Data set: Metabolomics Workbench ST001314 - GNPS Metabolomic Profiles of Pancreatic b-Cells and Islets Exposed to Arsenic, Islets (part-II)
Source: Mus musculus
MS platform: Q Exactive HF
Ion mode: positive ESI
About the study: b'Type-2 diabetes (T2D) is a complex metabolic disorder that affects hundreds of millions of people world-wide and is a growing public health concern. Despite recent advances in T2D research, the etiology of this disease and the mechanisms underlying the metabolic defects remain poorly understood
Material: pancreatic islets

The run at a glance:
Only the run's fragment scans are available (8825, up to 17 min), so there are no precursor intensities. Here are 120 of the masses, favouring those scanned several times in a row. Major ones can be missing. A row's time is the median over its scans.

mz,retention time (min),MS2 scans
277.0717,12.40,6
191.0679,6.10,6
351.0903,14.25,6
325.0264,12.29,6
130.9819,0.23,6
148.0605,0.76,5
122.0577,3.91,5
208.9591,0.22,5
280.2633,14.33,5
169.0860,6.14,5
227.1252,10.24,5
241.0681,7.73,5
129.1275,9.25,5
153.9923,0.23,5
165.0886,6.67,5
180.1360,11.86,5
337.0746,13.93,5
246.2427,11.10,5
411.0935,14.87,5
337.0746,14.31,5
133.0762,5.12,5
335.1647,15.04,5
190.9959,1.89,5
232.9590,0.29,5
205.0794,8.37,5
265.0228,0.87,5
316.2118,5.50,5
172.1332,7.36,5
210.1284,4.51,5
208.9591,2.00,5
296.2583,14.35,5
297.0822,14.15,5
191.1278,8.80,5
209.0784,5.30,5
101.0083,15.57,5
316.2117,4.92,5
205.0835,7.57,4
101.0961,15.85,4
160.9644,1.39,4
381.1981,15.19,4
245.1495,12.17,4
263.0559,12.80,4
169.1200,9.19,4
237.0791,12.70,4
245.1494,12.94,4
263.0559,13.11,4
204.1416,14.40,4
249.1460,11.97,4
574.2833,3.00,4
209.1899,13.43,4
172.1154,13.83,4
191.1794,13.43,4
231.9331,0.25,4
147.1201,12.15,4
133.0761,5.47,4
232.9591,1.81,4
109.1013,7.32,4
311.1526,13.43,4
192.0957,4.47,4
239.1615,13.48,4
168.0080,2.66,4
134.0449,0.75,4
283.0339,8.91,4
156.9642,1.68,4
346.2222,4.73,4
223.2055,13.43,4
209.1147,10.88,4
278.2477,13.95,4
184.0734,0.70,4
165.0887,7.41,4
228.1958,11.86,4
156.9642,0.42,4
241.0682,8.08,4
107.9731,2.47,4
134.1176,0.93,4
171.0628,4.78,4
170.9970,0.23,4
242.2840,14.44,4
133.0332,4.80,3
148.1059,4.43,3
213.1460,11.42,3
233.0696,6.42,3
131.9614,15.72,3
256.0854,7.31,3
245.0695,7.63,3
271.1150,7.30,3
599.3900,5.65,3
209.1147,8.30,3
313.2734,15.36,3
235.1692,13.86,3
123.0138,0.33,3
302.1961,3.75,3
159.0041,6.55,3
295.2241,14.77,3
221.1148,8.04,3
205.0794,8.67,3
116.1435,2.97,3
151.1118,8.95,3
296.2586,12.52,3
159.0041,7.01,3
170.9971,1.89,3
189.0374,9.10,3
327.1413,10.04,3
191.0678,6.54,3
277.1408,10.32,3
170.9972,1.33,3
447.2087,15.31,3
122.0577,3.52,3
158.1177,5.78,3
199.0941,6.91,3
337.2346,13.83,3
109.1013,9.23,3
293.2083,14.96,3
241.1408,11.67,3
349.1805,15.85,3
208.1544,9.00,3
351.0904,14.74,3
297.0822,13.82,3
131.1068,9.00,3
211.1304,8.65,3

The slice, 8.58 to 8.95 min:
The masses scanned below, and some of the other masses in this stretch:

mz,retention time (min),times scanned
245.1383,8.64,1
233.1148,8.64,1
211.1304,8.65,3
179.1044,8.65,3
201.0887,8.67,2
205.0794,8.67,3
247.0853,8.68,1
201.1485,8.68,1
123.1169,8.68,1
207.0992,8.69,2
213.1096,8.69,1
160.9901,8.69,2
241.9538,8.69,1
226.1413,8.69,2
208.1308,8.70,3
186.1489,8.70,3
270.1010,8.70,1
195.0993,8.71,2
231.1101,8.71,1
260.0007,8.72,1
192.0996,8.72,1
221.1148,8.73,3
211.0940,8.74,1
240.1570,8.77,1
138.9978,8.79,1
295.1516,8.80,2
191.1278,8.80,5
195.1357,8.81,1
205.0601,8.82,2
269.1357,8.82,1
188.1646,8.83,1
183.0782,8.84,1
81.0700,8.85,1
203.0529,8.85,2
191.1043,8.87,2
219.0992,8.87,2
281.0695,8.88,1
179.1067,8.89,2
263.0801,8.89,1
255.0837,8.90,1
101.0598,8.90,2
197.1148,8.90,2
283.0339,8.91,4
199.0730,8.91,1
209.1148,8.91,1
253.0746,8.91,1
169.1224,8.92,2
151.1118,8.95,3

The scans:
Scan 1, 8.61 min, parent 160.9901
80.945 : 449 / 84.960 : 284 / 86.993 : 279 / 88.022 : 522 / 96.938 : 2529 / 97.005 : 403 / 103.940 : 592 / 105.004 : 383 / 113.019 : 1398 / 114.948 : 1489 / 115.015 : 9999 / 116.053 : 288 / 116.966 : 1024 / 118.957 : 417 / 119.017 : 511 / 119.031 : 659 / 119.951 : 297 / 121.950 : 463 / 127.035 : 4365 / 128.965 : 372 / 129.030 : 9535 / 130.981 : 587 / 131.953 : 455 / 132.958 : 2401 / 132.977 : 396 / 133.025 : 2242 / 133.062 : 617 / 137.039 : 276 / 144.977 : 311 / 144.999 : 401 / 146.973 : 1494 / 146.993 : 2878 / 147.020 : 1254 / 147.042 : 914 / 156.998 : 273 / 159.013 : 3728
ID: Probably not a sample metabolite as such: magnesium adduct ion, MgC7H5OS+. Estimated probability 0.63.

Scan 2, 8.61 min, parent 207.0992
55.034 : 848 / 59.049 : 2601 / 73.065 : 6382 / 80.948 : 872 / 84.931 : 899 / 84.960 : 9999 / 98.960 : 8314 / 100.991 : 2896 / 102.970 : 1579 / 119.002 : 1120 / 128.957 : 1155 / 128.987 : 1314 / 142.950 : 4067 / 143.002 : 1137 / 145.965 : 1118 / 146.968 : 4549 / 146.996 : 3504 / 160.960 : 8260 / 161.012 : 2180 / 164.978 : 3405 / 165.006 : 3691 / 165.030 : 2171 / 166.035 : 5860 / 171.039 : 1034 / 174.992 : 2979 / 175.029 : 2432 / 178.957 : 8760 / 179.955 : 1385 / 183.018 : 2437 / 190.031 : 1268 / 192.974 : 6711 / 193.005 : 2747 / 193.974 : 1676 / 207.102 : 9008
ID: Tentative composition C10H16NaO3+. Possibly formed in the source. Some main peaks are unassigned, so the spectrum may be mixed.

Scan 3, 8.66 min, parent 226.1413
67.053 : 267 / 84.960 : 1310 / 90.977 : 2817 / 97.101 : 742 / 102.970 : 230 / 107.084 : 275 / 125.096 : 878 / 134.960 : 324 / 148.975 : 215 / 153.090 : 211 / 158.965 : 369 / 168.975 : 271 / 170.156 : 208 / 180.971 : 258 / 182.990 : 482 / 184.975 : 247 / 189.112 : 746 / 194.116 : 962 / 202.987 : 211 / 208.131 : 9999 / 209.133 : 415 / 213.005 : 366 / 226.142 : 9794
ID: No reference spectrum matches. Formula candidates: C10H21NNaO3+, score 0.25. Mass differences fit H2O to 208.131.

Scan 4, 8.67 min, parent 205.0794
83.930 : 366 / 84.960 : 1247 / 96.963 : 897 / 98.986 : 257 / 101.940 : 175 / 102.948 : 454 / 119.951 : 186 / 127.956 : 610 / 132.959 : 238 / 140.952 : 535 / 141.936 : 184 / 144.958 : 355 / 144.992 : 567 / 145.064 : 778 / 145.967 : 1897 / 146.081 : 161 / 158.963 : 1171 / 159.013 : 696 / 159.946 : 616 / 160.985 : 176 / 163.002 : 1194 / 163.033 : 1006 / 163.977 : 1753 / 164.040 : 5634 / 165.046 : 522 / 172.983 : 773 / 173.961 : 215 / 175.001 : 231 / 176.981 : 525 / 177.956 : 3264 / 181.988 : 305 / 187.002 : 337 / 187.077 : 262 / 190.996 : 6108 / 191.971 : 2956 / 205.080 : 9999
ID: Tentative composition C11H13N2S+. This spectrum alone may not be enough to confirm it. Some main peaks are unassigned, so the spectrum may be mixed.

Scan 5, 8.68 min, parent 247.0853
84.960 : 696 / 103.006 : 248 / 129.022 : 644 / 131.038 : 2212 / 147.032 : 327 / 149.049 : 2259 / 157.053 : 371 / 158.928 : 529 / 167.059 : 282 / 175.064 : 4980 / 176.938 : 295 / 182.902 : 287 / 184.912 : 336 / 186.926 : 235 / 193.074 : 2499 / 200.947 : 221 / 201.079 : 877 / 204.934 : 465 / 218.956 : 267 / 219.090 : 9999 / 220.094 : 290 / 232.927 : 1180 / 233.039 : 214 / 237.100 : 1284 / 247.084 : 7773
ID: Probably not a sample metabolite as such: calcium adduct ion, CaC9H19O5+. Estimated probability 0.96.

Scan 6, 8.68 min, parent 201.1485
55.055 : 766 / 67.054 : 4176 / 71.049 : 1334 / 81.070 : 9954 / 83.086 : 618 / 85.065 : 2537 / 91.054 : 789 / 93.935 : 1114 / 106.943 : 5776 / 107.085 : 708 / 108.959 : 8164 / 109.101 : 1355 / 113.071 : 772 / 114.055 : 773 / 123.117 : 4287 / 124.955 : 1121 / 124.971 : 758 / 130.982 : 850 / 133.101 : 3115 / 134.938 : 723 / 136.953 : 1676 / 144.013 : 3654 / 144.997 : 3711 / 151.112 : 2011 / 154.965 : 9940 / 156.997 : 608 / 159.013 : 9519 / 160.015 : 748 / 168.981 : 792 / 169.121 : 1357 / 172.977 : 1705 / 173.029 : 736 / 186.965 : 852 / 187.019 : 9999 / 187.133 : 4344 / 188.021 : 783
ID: Tentative composition C11H21O3+. Some main peaks are unassigned, so the spectrum may be mixed.

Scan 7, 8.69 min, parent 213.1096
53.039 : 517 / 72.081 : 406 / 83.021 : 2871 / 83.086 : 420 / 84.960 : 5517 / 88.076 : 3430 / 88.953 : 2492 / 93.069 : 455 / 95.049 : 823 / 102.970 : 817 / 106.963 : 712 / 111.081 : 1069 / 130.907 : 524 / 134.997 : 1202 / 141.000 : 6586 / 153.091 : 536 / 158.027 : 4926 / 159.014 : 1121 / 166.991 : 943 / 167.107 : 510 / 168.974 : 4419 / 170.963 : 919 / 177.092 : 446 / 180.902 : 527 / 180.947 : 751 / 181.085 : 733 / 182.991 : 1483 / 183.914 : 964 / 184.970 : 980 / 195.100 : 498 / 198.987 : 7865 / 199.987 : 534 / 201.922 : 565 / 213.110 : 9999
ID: Tentative composition C9H18NaO4+. This spectrum alone may not be enough to confirm it. Some main peaks are unassigned, so the spectrum may be mixed.

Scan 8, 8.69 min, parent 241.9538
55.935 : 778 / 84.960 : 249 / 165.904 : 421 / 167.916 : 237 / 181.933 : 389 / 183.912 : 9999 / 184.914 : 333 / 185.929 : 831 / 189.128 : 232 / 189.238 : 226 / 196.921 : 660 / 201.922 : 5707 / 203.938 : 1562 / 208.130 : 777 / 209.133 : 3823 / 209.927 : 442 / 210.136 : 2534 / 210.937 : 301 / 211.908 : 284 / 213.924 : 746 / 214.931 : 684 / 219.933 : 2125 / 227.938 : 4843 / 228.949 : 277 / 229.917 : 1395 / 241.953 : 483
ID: Likely inorganic or metal-containing ion. Estimated probability 0.80.

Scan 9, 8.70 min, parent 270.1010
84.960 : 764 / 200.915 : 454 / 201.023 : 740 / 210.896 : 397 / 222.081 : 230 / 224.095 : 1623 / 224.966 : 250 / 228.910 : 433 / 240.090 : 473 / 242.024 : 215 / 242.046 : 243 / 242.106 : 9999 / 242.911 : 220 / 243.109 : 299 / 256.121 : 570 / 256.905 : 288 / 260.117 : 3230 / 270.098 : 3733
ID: Probably not a sample metabolite as such: calcium adduct ion, CaC11H20NO4+. Estimated probability 0.52.

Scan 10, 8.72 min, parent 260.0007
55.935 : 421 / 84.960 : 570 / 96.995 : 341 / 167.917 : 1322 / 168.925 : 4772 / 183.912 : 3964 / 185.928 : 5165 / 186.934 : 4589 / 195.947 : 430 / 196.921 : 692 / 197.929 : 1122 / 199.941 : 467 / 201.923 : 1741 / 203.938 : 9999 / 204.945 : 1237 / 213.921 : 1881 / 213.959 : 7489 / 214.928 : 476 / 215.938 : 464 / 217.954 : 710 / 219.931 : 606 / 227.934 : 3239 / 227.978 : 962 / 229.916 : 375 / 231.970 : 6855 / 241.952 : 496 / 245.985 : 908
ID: Likely inorganic or metal-containing ion. Estimated probability 0.80.

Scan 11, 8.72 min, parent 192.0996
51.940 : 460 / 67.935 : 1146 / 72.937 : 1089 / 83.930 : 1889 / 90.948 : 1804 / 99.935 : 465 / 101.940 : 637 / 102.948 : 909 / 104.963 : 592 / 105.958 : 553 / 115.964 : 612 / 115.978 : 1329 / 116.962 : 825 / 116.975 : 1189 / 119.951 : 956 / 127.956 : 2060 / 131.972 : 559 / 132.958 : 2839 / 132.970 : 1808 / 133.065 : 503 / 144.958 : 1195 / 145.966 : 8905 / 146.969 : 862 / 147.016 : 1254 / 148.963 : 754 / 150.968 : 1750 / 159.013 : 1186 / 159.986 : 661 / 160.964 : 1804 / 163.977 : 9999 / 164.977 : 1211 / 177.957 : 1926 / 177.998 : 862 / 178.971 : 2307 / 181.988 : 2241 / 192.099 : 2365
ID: Likely inorganic or metal-containing ion. Estimated probability 0.80.

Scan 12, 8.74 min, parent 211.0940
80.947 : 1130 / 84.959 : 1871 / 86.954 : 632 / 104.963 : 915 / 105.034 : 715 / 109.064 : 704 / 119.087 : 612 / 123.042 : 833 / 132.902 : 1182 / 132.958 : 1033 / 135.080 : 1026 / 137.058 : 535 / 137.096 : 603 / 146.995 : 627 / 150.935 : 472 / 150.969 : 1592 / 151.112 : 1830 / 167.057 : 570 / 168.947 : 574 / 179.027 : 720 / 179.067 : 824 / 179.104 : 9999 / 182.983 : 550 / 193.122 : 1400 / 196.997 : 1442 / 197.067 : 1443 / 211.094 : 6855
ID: Tentative composition C9H16NaO4+.

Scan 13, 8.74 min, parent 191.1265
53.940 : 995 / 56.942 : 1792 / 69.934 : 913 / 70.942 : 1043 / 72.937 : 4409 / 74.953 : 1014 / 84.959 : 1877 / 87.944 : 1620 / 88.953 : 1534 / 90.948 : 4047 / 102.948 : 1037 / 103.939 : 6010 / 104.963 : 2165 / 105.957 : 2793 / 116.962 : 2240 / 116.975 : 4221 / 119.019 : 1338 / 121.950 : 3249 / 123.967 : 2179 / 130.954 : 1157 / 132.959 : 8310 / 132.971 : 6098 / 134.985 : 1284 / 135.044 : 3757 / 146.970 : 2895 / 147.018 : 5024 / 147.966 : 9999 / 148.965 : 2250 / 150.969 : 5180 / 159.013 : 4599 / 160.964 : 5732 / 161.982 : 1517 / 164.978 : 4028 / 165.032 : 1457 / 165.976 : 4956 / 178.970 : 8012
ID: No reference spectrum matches. No formula scored well.

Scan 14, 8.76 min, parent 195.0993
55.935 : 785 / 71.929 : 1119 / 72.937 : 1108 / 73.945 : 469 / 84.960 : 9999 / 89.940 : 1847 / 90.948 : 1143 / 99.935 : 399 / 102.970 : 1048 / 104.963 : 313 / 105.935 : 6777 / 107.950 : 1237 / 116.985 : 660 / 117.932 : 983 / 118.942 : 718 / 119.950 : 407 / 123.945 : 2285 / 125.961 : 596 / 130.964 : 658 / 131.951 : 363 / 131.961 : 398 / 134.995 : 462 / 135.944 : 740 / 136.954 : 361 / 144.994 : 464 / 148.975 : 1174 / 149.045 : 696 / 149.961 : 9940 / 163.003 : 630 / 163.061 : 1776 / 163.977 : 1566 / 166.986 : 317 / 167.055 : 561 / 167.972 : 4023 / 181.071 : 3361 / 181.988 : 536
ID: Likely inorganic or metal-containing ion. Estimated probability 0.80.

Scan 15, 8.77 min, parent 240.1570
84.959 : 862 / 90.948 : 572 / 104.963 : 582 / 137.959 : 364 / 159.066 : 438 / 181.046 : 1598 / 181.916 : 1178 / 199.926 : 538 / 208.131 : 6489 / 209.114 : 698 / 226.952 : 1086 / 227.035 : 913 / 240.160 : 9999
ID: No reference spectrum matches. No formula scored well. Mass differences fit CH5N to 209.114, CH4O to 208.131.

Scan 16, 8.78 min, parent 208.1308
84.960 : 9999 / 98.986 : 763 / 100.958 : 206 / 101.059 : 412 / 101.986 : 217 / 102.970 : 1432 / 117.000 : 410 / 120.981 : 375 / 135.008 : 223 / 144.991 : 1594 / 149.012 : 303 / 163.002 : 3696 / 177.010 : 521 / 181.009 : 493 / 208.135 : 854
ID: Composition C10H19NNaO2+; not identified further. This ion alone may not settle the call. Some main peaks are unassigned, so the spectrum may be mixed.

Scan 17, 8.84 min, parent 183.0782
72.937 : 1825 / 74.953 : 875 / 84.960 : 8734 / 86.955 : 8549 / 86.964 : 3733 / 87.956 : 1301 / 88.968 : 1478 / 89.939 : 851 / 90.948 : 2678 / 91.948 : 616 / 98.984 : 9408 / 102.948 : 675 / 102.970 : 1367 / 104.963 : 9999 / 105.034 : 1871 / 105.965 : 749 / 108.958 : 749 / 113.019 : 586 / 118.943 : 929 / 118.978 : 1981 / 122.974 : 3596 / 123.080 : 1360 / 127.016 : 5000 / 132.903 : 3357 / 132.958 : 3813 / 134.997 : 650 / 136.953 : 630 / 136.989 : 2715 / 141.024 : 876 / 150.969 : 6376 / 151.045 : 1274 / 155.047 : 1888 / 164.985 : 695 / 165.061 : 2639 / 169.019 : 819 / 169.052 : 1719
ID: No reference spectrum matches. No formula scored well. Mass differences fit C2H4 to 155.047, C4H8 to 127.016.

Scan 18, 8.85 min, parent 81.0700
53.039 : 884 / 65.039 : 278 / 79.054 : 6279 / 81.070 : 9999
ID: Composition C6H9+; not identified further. Possibly formed in the source.

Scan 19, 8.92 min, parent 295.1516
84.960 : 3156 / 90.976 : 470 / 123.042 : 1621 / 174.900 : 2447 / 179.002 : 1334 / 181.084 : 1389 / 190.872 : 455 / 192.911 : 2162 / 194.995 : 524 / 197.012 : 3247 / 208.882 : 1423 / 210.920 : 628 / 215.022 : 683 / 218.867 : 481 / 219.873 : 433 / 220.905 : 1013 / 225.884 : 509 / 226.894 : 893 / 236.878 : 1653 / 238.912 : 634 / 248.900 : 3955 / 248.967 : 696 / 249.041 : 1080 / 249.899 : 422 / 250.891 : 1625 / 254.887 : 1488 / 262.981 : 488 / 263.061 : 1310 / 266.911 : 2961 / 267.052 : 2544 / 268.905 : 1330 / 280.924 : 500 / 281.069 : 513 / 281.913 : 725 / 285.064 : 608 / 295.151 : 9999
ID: Likely inorganic or metal-containing ion. This scan alone may not settle the call. Estimated probability 0.78.

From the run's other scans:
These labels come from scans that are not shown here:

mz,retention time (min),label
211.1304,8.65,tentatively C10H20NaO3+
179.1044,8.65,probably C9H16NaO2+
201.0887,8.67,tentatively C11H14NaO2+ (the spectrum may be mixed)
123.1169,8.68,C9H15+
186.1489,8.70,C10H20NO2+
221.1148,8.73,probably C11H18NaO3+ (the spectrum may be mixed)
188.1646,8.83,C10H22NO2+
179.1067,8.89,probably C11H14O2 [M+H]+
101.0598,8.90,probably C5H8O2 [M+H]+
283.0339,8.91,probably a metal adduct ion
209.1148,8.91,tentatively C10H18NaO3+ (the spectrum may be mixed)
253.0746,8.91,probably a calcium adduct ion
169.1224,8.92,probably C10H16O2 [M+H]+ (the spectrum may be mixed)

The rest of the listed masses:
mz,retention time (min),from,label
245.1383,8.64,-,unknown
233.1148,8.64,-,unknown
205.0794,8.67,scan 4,tentatively C11H13N2S+ (the spectrum may be mixed)
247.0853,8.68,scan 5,probably a calcium adduct ion
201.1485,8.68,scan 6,tentatively C11H21O3+ (the spectrum may be mixed)
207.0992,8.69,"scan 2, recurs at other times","tentatively C10H16NaO3+ (the spectrum may be mixed) (perhaps background, or a peak's tail)"
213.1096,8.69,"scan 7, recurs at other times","tentatively C9H18NaO4+ (the spectrum may be mixed) (perhaps background, or a peak's tail)"
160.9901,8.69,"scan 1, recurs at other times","probably a magnesium adduct ion (perhaps background, or a peak's tail)"
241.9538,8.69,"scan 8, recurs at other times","probably an inorganic or metal-containing ion (perhaps background, or a peak's tail)"
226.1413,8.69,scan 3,unknown
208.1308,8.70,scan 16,probably C10H19NNaO2+ (the spectrum may be mixed)
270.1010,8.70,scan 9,probably a calcium adduct ion
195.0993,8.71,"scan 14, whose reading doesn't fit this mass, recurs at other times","unknown (perhaps background, or a peak's tail)"
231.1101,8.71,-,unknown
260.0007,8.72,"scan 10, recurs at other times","probably an inorganic or metal-containing ion (perhaps background, or a peak's tail)"
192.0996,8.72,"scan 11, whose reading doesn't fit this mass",unknown
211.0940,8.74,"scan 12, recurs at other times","tentatively C9H16NaO4+ (perhaps background, or a peak's tail)"
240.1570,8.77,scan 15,unknown
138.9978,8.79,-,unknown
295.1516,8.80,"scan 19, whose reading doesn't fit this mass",unknown
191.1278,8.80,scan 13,unknown
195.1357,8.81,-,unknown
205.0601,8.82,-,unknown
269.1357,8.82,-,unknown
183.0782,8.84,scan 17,unknown
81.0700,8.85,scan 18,probably C6H9+
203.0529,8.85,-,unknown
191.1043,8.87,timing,probably [M+Na]+ of the molecule that gives 169.1224 (C10H16O2)
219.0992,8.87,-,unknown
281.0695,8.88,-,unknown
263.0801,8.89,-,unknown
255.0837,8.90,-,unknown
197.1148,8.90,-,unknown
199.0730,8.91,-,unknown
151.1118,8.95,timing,probably [M+H-H2O]+ of the molecule that gives 169.1224 (C10H16O2)

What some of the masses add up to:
- At 8.92 min, 3 masses probably come from one molecule, C10H16O2: 169.1224 [M+H]+, 191.1043 [M+Na]+ and 151.1118 [M+H-H2O]+.